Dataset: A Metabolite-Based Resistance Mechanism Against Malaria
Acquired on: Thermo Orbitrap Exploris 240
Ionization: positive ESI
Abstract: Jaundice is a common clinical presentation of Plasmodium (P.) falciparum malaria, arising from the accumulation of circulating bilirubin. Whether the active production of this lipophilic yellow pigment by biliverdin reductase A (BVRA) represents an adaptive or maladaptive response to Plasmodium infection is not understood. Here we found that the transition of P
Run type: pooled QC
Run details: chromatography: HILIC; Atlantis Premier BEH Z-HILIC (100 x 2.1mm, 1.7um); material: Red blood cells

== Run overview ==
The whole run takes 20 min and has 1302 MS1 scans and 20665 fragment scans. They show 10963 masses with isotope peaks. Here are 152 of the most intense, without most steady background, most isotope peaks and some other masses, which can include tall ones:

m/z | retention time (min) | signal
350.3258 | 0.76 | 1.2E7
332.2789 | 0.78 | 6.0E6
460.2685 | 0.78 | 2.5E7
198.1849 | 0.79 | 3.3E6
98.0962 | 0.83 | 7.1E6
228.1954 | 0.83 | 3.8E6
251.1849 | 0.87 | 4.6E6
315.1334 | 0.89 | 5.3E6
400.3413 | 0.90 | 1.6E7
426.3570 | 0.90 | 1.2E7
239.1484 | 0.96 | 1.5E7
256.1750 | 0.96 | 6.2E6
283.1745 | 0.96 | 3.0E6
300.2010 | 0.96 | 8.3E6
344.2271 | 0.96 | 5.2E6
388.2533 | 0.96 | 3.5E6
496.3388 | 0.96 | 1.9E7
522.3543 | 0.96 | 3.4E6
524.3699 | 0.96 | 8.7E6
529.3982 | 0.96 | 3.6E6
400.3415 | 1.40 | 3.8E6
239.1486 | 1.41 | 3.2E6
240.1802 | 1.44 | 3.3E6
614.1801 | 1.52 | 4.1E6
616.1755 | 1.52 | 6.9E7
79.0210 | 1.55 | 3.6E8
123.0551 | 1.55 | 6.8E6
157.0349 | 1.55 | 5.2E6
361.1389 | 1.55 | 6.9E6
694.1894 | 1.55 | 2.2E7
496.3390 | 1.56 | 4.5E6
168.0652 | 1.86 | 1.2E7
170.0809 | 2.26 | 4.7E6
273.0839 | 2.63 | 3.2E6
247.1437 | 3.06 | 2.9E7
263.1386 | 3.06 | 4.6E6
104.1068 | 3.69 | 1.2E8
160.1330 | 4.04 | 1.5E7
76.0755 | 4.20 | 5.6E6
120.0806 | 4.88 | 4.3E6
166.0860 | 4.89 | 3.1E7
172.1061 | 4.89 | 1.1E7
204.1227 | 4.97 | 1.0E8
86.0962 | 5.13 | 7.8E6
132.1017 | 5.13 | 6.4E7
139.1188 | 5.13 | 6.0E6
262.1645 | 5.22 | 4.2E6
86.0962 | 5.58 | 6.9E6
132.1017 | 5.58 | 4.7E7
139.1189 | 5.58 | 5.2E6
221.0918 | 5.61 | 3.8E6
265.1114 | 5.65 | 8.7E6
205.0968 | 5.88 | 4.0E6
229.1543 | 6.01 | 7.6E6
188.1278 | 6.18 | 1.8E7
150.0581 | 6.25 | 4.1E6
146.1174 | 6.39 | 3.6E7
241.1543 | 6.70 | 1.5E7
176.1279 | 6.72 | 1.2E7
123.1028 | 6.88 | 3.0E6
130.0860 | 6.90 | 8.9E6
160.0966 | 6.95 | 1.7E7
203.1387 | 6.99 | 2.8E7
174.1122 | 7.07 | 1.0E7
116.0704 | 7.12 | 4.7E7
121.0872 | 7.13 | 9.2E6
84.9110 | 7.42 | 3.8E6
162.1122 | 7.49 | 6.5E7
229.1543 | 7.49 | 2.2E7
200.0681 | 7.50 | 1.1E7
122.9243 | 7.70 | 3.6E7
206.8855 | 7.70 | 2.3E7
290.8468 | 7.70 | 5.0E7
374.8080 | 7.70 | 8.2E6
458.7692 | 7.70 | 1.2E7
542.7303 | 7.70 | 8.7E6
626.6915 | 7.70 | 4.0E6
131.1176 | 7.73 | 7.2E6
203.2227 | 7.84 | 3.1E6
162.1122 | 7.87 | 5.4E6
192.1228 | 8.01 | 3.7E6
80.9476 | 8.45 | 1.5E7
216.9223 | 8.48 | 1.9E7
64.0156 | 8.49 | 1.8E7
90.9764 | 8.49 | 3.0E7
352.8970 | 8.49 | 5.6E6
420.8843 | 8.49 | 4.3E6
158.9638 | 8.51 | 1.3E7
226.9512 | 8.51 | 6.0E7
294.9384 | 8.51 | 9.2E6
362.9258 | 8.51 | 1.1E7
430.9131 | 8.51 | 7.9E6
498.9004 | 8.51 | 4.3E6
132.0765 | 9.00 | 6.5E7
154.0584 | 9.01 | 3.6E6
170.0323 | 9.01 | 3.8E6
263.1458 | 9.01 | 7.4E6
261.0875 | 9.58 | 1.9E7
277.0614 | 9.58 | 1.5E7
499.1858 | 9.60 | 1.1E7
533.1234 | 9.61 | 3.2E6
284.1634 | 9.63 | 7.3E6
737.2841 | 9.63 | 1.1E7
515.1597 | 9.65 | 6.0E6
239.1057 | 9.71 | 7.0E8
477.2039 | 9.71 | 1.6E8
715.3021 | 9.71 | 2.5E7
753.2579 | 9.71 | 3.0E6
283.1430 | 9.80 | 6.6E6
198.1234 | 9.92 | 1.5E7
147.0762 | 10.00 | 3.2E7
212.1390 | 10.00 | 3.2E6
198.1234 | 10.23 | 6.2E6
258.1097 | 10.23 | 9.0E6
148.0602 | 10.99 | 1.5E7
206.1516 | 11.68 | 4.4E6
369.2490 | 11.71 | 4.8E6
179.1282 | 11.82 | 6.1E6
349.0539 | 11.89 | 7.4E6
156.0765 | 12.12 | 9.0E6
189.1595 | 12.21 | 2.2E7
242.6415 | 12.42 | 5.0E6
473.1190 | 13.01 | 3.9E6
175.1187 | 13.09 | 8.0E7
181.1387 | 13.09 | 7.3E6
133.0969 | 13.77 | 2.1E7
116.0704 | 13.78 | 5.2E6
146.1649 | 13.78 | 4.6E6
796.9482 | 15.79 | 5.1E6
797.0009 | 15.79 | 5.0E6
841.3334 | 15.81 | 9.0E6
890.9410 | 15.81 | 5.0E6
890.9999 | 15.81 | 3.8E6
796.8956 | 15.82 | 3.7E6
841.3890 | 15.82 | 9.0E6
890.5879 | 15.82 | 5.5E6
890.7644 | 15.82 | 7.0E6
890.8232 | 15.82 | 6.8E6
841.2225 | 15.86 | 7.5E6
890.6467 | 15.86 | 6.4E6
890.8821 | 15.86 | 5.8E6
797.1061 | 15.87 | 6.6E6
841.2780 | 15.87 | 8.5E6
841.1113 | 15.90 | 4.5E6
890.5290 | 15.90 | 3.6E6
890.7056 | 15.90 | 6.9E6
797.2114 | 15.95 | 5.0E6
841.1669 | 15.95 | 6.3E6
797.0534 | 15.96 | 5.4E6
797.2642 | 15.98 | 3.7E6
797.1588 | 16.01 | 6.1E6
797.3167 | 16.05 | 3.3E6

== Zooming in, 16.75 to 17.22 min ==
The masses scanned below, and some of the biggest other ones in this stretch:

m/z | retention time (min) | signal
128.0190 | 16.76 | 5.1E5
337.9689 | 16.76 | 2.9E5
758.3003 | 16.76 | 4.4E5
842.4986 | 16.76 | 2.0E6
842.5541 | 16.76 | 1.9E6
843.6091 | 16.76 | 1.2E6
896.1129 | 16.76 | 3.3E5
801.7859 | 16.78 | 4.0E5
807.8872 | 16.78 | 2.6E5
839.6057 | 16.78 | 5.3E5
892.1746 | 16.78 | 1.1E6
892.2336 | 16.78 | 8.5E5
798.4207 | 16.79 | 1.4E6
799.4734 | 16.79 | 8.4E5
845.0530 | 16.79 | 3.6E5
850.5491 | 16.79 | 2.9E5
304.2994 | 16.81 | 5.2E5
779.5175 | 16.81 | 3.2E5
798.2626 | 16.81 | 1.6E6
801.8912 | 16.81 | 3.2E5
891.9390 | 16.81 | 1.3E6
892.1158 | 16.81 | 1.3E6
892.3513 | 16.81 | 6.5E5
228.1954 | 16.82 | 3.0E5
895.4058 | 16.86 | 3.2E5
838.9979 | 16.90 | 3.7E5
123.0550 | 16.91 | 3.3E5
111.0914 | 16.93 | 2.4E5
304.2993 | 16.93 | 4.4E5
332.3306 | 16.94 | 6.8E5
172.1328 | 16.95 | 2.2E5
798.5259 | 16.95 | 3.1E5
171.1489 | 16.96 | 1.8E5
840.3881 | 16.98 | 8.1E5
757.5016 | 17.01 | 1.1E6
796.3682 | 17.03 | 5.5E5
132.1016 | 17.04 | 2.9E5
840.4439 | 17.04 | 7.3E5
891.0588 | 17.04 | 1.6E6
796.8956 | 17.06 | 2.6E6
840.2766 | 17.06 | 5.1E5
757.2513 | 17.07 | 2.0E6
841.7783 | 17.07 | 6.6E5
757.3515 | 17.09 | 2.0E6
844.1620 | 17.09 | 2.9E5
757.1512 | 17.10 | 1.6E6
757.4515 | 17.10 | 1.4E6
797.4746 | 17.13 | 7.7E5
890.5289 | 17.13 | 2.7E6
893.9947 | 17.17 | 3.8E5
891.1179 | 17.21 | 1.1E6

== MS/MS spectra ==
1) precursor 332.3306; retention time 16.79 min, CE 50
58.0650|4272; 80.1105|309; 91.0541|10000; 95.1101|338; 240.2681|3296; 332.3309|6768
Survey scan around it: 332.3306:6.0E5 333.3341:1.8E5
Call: The ion is C23H42N+. Likely class: Benzene and substituted derivatives.

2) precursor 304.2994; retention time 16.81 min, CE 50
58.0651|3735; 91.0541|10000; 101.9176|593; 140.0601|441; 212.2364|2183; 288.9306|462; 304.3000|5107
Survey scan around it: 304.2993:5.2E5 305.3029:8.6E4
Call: [M]+ of C21H38N: Benzododecinium, CCCCCCCCCCCC[N+](C)(C)Cc1ccccc1, or an isomer much like it. Likely class: Benzene and substituted derivatives.

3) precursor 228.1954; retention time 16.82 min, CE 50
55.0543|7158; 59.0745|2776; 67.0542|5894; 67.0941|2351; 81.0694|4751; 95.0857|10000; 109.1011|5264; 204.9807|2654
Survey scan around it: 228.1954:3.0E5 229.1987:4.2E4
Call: The ion is C13H26NO2+.

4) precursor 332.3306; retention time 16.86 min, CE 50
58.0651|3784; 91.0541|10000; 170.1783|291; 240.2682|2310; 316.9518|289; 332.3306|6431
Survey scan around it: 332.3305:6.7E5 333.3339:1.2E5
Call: The ion is C23H42N+. Likely class: Benzene and substituted derivatives.

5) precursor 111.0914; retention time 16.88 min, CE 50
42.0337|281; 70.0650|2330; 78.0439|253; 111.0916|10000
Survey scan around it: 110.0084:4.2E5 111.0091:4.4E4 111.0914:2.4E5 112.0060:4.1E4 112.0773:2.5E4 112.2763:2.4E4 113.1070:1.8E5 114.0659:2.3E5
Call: The ion is C6H11N2+.

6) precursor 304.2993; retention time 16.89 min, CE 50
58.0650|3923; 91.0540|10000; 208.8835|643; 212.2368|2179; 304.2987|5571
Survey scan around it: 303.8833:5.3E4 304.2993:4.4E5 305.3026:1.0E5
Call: [M]+ of C21H38N: Benzododecinium, CCCCCCCCCCCC[N+](C)(C)Cc1ccccc1, or an isomer much like it. Likely class: Benzene and substituted derivatives.

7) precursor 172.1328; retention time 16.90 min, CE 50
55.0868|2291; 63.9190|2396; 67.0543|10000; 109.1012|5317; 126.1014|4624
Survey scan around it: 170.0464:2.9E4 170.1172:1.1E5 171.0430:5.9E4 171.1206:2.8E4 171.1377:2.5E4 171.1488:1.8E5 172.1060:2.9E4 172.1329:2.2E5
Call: The ion is C9H18NO2+.

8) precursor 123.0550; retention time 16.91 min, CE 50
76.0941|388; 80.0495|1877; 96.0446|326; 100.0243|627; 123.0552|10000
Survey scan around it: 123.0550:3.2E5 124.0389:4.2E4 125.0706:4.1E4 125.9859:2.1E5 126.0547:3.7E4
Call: Ion C6H7N2O+, likely [M+H]+ of C6H6N2O; structure open.

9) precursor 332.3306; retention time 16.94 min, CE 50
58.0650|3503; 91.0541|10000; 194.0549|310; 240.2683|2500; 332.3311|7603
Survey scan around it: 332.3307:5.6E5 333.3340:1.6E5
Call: [M]+ of C23H42N: Benzyl-dimethyl-tetradecylammonium, CCCCCCCCCCCCCC[N+](C)(C)Cc1ccccc1, or an isomer much like it. Likely class: Benzene and substituted derivatives.

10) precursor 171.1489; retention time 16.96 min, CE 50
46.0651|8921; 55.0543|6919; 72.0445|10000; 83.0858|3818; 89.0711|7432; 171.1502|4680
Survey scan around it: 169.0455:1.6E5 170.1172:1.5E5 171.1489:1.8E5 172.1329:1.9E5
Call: [M+H]+ of C9H18N2O: 3-Cyclohexyl-1,1-dimethylurea, CN(C)C(=O)NC1CCCCC1. Likely class: Organic carbonic acids and derivatives.
Structure candidates for C9H18N2O [M+H]+, most likely first:
  3-Cyclohexyl-1,1-dimethylurea, CN(C)C(=O)NC1CCCCC1 (0.92)
  none of these (0.08)

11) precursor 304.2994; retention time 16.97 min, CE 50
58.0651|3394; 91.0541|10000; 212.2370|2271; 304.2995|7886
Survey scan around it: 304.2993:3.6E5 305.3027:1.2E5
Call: [M]+ of C21H38N: Benzododecinium, CCCCCCCCCCCC[N+](C)(C)Cc1ccccc1, or an isomer much like it. Likely class: Benzene and substituted derivatives.

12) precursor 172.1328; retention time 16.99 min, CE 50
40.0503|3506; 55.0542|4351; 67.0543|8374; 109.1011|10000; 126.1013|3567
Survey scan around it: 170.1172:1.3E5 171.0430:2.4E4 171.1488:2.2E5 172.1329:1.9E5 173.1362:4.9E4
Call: The ion is C9H18NO2+.

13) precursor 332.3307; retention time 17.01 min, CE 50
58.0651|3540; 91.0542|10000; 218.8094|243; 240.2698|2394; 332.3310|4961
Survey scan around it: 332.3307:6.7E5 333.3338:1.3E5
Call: [M]+ of C23H42N: Benzyl-dimethyl-tetradecylammonium, CCCCCCCCCCCCCC[N+](C)(C)Cc1ccccc1, or an isomer much like it. Likely class: Benzene and substituted derivatives.

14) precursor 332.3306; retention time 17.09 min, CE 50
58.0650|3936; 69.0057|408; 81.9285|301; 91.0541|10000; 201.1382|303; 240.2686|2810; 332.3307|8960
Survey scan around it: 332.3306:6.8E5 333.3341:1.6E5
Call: The ion is C23H42N+. Likely class: Benzene and substituted derivatives.

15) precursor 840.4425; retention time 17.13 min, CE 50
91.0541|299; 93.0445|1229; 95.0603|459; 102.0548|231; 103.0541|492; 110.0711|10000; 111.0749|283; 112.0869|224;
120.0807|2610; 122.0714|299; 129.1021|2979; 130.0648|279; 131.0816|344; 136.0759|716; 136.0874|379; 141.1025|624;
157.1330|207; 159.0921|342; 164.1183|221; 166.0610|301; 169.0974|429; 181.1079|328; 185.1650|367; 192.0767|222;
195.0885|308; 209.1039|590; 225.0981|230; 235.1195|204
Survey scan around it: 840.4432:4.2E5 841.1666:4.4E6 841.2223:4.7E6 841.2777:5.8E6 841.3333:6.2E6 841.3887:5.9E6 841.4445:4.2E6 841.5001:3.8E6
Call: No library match. No confident formula. By mass alone: 136.0759 C8H10NO+, 129.1021 C6H13N2O+, 120.0807 C8H10N+, 110.0711 C5H8N3+, 93.0445 C5H5N2+. The spectrum may be mixed.

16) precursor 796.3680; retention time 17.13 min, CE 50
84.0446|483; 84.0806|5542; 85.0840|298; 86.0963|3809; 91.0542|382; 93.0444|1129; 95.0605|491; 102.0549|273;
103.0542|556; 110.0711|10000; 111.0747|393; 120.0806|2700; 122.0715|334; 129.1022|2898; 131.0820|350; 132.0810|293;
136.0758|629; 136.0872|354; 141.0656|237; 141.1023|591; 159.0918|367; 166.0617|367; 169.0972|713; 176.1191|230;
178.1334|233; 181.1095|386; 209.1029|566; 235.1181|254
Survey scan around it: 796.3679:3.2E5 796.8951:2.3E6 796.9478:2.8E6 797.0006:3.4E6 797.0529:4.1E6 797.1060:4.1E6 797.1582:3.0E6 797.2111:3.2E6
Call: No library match. No confident formula. By mass alone: 129.1022 C6H13N2O+, 120.0806 C8H10N+, 110.0711 C5H8N3+, 86.0963 C5H12N+, 84.0806 C5H10N+. The spectrum may be mixed.

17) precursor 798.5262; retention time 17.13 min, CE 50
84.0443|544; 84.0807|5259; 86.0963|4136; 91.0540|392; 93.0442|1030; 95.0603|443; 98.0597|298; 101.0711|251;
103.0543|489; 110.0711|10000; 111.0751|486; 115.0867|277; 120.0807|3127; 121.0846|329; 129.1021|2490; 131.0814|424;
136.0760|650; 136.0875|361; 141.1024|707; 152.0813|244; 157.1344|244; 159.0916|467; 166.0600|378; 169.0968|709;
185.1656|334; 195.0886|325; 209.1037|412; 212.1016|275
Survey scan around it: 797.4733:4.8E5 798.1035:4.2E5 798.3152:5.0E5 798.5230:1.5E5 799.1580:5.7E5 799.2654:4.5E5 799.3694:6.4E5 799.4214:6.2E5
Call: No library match. No confident formula. By mass alone: 129.1021 C6H13N2O+, 120.0807 C8H10N+, 110.0711 C5H8N3+, 86.0963 C5H12N+, 84.0807 C5H10N+. The spectrum may be mixed.

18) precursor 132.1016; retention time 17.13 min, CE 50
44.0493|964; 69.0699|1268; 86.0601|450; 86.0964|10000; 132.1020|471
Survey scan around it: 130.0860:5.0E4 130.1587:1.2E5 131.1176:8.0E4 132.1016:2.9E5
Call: [M+H]+ of C6H13NO2; probably Leucine, CC(C)CC(N)C(=O)O or a near isomer. Likely class: Carboxylic acids and derivatives.

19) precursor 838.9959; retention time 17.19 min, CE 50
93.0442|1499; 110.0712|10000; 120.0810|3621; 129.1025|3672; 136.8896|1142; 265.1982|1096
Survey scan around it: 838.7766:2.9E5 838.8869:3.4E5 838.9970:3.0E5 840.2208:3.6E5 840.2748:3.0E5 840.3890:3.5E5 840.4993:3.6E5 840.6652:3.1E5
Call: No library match. No confident formula. By mass alone: 129.1025 C6H13N2O+, 120.0810 C8H10N+, 110.0712 C5H8N3+, 93.0442 C5H5N2+. The spectrum may be mixed.

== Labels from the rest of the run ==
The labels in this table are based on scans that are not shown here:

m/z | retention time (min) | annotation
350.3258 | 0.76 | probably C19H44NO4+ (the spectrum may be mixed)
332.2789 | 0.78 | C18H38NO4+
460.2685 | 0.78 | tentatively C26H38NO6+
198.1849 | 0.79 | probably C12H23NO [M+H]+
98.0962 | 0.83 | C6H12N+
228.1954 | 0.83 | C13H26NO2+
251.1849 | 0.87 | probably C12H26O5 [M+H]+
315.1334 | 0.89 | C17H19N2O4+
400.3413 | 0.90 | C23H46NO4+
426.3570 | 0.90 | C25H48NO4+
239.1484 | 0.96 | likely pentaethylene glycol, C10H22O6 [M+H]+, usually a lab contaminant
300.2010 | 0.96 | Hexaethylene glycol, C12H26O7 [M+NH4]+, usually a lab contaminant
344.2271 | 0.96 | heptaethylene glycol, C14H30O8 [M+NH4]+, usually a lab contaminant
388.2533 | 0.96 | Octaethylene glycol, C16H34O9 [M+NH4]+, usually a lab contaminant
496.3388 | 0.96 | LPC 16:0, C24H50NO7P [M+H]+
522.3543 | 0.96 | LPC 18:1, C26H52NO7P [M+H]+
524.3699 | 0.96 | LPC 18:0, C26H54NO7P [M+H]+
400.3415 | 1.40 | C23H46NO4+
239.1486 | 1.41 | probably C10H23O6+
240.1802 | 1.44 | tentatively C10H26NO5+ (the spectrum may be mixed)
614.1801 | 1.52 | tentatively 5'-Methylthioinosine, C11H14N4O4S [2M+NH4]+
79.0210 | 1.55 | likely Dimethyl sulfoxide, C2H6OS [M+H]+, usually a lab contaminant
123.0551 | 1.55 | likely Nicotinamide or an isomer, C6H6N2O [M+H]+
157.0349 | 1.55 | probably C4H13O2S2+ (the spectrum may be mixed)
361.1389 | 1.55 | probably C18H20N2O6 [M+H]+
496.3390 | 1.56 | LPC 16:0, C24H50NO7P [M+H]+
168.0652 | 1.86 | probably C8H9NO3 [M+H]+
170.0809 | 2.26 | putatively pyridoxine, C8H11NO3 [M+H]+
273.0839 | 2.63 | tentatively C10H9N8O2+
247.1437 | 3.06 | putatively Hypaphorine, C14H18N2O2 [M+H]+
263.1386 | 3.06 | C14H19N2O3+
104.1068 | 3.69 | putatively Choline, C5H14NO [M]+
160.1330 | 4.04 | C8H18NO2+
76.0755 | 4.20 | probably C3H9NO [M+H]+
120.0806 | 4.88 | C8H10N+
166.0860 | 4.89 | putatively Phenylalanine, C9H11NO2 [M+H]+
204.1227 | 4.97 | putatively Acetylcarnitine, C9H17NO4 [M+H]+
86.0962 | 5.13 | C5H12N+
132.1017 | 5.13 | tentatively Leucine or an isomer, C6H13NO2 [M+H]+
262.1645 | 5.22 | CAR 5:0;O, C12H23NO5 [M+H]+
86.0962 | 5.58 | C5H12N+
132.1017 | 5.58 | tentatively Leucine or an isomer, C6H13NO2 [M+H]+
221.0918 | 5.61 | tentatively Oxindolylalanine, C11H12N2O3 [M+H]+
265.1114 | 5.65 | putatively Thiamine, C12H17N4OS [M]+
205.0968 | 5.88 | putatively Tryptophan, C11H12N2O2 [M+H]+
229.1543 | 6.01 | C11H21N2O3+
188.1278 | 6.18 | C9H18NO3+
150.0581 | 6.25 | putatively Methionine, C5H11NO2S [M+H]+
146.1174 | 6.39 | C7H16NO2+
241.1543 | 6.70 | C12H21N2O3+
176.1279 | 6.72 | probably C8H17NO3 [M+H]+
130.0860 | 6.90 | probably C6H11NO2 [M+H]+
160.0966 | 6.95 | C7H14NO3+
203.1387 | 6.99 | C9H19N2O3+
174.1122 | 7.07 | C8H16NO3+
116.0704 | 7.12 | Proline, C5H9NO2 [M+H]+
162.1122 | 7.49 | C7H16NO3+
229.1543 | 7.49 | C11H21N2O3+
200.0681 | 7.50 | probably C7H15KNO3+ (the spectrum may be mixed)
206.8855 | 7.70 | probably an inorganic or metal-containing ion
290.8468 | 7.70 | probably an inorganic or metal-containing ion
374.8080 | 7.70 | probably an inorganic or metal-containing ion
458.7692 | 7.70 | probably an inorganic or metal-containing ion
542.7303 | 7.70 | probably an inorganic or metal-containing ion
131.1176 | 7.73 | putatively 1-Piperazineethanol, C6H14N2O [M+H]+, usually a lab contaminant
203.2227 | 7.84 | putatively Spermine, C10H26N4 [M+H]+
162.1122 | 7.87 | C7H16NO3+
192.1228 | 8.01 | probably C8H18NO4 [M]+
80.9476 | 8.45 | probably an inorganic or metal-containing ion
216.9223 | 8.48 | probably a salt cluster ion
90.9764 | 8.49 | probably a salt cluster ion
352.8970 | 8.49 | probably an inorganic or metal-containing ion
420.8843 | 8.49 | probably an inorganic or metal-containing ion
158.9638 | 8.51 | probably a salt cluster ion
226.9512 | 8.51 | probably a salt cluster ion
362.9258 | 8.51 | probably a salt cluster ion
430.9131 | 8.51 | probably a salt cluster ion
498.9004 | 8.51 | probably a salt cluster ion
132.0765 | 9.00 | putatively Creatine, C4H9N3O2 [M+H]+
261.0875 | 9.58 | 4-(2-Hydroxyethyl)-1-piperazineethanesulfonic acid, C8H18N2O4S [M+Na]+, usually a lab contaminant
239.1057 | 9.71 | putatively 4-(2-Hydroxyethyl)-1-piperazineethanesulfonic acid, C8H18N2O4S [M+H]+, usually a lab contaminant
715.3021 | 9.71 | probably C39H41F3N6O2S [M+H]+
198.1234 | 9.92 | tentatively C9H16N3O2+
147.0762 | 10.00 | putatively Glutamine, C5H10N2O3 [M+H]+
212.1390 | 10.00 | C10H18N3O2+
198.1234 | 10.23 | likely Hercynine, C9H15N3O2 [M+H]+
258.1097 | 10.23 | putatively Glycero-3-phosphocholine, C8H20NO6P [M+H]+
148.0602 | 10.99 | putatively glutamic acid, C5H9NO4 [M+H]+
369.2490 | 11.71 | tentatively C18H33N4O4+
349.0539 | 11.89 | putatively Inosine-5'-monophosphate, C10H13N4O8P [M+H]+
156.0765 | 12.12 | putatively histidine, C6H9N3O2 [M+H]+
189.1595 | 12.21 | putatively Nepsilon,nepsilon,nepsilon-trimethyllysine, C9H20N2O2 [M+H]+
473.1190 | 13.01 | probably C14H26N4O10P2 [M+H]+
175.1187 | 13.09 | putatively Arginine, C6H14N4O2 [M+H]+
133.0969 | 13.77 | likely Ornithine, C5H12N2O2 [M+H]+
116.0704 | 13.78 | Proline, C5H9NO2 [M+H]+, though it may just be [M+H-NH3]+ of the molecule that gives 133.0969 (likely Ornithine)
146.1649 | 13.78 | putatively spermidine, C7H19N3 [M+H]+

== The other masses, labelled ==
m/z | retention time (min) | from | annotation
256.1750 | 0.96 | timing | probably [M+NH4]+ of the molecule that gives 239.1484 (likely pentaethylene glycol), usually a lab contaminant
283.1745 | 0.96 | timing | probably [M+H]+ of the molecule that gives 300.2010 (Hexaethylene glycol), usually a lab contaminant
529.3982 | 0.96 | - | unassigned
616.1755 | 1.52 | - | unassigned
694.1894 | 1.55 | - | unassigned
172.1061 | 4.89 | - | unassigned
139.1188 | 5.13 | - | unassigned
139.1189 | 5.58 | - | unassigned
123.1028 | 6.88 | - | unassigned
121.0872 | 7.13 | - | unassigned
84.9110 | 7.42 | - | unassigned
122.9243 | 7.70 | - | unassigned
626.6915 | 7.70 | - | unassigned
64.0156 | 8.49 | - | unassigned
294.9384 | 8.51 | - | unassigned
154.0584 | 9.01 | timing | probably [M+Na]+ of the molecule that gives 132.0765 (putatively Creatine)
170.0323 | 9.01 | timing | probably [M+K]+ of the molecule that gives 132.0765 (putatively Creatine)
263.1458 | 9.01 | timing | probably [2M+H]+ of the molecule that gives 132.0765 (putatively Creatine)
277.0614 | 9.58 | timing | probably [M+K]+ of the molecule that gives 261.0875 (C8H18N2O4S), usually a lab contaminant
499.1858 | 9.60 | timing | probably [2M+Na]+ of the molecule that gives 261.0875 (C8H18N2O4S), usually a lab contaminant
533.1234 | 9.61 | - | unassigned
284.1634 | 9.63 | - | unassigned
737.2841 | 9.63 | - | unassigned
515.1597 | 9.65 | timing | probably [2M+K]+ of the molecule that gives 261.0875 (C8H18N2O4S), usually a lab contaminant
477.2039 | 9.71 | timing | probably [2M+H]+ of the molecule that gives 239.1057 (C8H18N2O4S), usually a lab contaminant
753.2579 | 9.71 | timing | probably [M+K]+ of the molecule that gives 715.3021 (C39H41F3N6O2S)
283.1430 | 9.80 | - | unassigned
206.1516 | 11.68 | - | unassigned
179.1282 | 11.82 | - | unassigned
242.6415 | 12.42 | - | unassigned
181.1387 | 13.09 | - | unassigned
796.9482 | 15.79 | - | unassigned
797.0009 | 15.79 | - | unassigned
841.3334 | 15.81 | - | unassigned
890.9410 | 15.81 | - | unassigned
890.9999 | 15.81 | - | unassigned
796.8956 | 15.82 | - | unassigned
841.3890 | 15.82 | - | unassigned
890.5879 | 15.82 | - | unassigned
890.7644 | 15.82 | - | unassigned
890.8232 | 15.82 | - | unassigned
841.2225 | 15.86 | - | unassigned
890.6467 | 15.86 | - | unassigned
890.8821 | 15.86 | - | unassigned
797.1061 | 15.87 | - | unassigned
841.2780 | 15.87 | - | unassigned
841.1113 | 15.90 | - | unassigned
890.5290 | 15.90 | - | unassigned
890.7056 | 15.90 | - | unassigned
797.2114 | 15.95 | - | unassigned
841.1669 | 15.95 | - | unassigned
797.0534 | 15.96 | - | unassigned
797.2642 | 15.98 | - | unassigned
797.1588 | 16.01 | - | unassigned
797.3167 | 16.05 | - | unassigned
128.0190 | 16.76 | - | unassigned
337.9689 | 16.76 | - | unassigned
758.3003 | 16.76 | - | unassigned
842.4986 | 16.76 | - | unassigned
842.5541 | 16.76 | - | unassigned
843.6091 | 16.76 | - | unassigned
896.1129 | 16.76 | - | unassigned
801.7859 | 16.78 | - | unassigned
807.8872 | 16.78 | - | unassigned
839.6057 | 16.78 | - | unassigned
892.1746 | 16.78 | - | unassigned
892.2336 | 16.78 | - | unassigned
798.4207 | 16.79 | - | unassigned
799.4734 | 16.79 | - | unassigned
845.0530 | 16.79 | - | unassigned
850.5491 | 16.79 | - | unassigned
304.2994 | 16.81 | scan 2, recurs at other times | Benzododecinium or an isomer, C21H38N [M]+, usually a lab contaminant (perhaps background, or a peak's tail)
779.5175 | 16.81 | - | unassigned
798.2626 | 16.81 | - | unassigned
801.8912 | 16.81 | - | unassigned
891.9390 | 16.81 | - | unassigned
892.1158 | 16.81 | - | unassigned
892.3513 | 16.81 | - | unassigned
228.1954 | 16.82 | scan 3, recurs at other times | C13H26NO2+ (perhaps background, or a peak's tail)
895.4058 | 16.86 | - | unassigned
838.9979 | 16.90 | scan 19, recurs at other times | unassigned (perhaps background, or a peak's tail)
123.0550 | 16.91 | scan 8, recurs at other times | probably C6H6N2O [M+H]+ (perhaps background, or a peak's tail)
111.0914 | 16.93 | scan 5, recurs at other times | C6H11N2+ (perhaps background, or a peak's tail)
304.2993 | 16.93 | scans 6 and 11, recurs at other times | Benzododecinium or an isomer, C21H38N [M]+, usually a lab contaminant (perhaps background, or a peak's tail)
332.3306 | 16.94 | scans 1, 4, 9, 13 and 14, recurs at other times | Benzyl-dimethyl-tetradecylammonium or an isomer, C23H42N [M]+, usually a lab contaminant (perhaps background, or a peak's tail)
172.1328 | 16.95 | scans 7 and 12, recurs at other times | C9H18NO2+ (perhaps background, or a peak's tail)
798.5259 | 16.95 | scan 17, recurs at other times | unassigned (perhaps background, or a peak's tail)
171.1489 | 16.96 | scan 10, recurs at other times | 3-Cyclohexyl-1,1-dimethylurea, C9H18N2O [M+H]+ (perhaps background, or a peak's tail)
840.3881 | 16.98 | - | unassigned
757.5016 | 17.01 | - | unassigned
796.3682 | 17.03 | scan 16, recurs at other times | unassigned (perhaps background, or a peak's tail)
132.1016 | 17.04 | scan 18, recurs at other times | likely Leucine or an isomer, C6H13NO2 [M+H]+ (perhaps background, or a peak's tail)
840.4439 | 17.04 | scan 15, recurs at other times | unassigned (perhaps background, or a peak's tail)
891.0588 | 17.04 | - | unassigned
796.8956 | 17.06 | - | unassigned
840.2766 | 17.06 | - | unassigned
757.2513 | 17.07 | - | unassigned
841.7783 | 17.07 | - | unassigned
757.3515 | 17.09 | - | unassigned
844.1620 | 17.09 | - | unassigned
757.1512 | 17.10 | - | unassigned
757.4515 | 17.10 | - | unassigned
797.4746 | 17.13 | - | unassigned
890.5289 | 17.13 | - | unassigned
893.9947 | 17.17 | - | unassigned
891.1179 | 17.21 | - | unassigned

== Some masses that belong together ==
- At 0.96 min, 2 masses probably come from one molecule, likely pentaethylene glycol (C10H22O6), usually a lab contaminant: 239.1484 [M+H]+ and 256.1750 [M+NH4]+.
- At 0.96 min, 2 masses probably come from one molecule, Hexaethylene glycol (C12H26O7), usually a lab contaminant: 300.2010 [M+NH4]+ and 283.1745 [M+H]+.
- At 9.00 min, 4 masses probably come from one molecule, putatively Creatine (C4H9N3O2): 132.0765 [M+H]+, 154.0584 [M+Na]+, 170.0323 [M+K]+ and 263.1458 [2M+H]+.
- At 9.58 min, 4 masses probably come from one molecule, 4-(2-Hydroxyethyl)-1-piperazineethanesulfonic acid (C8H18N2O4S), usually a lab contaminant: 261.0875 [M+Na]+, 277.0614 [M+K]+, 499.1858 [2M+Na]+ and 515.1597 [2M+K]+.
- At 9.71 min, 2 masses probably come from one molecule, putatively 4-(2-Hydroxyethyl)-1-piperazineethanesulfonic acid (C8H18N2O4S), usually a lab contaminant: 239.1057 [M+H]+ and 477.2039 [2M+H]+.
- At 9.71 min, 2 masses probably come from one molecule, C39H41F3N6O2S: 715.3021 [M+H]+ and 753.2579 [M+K]+.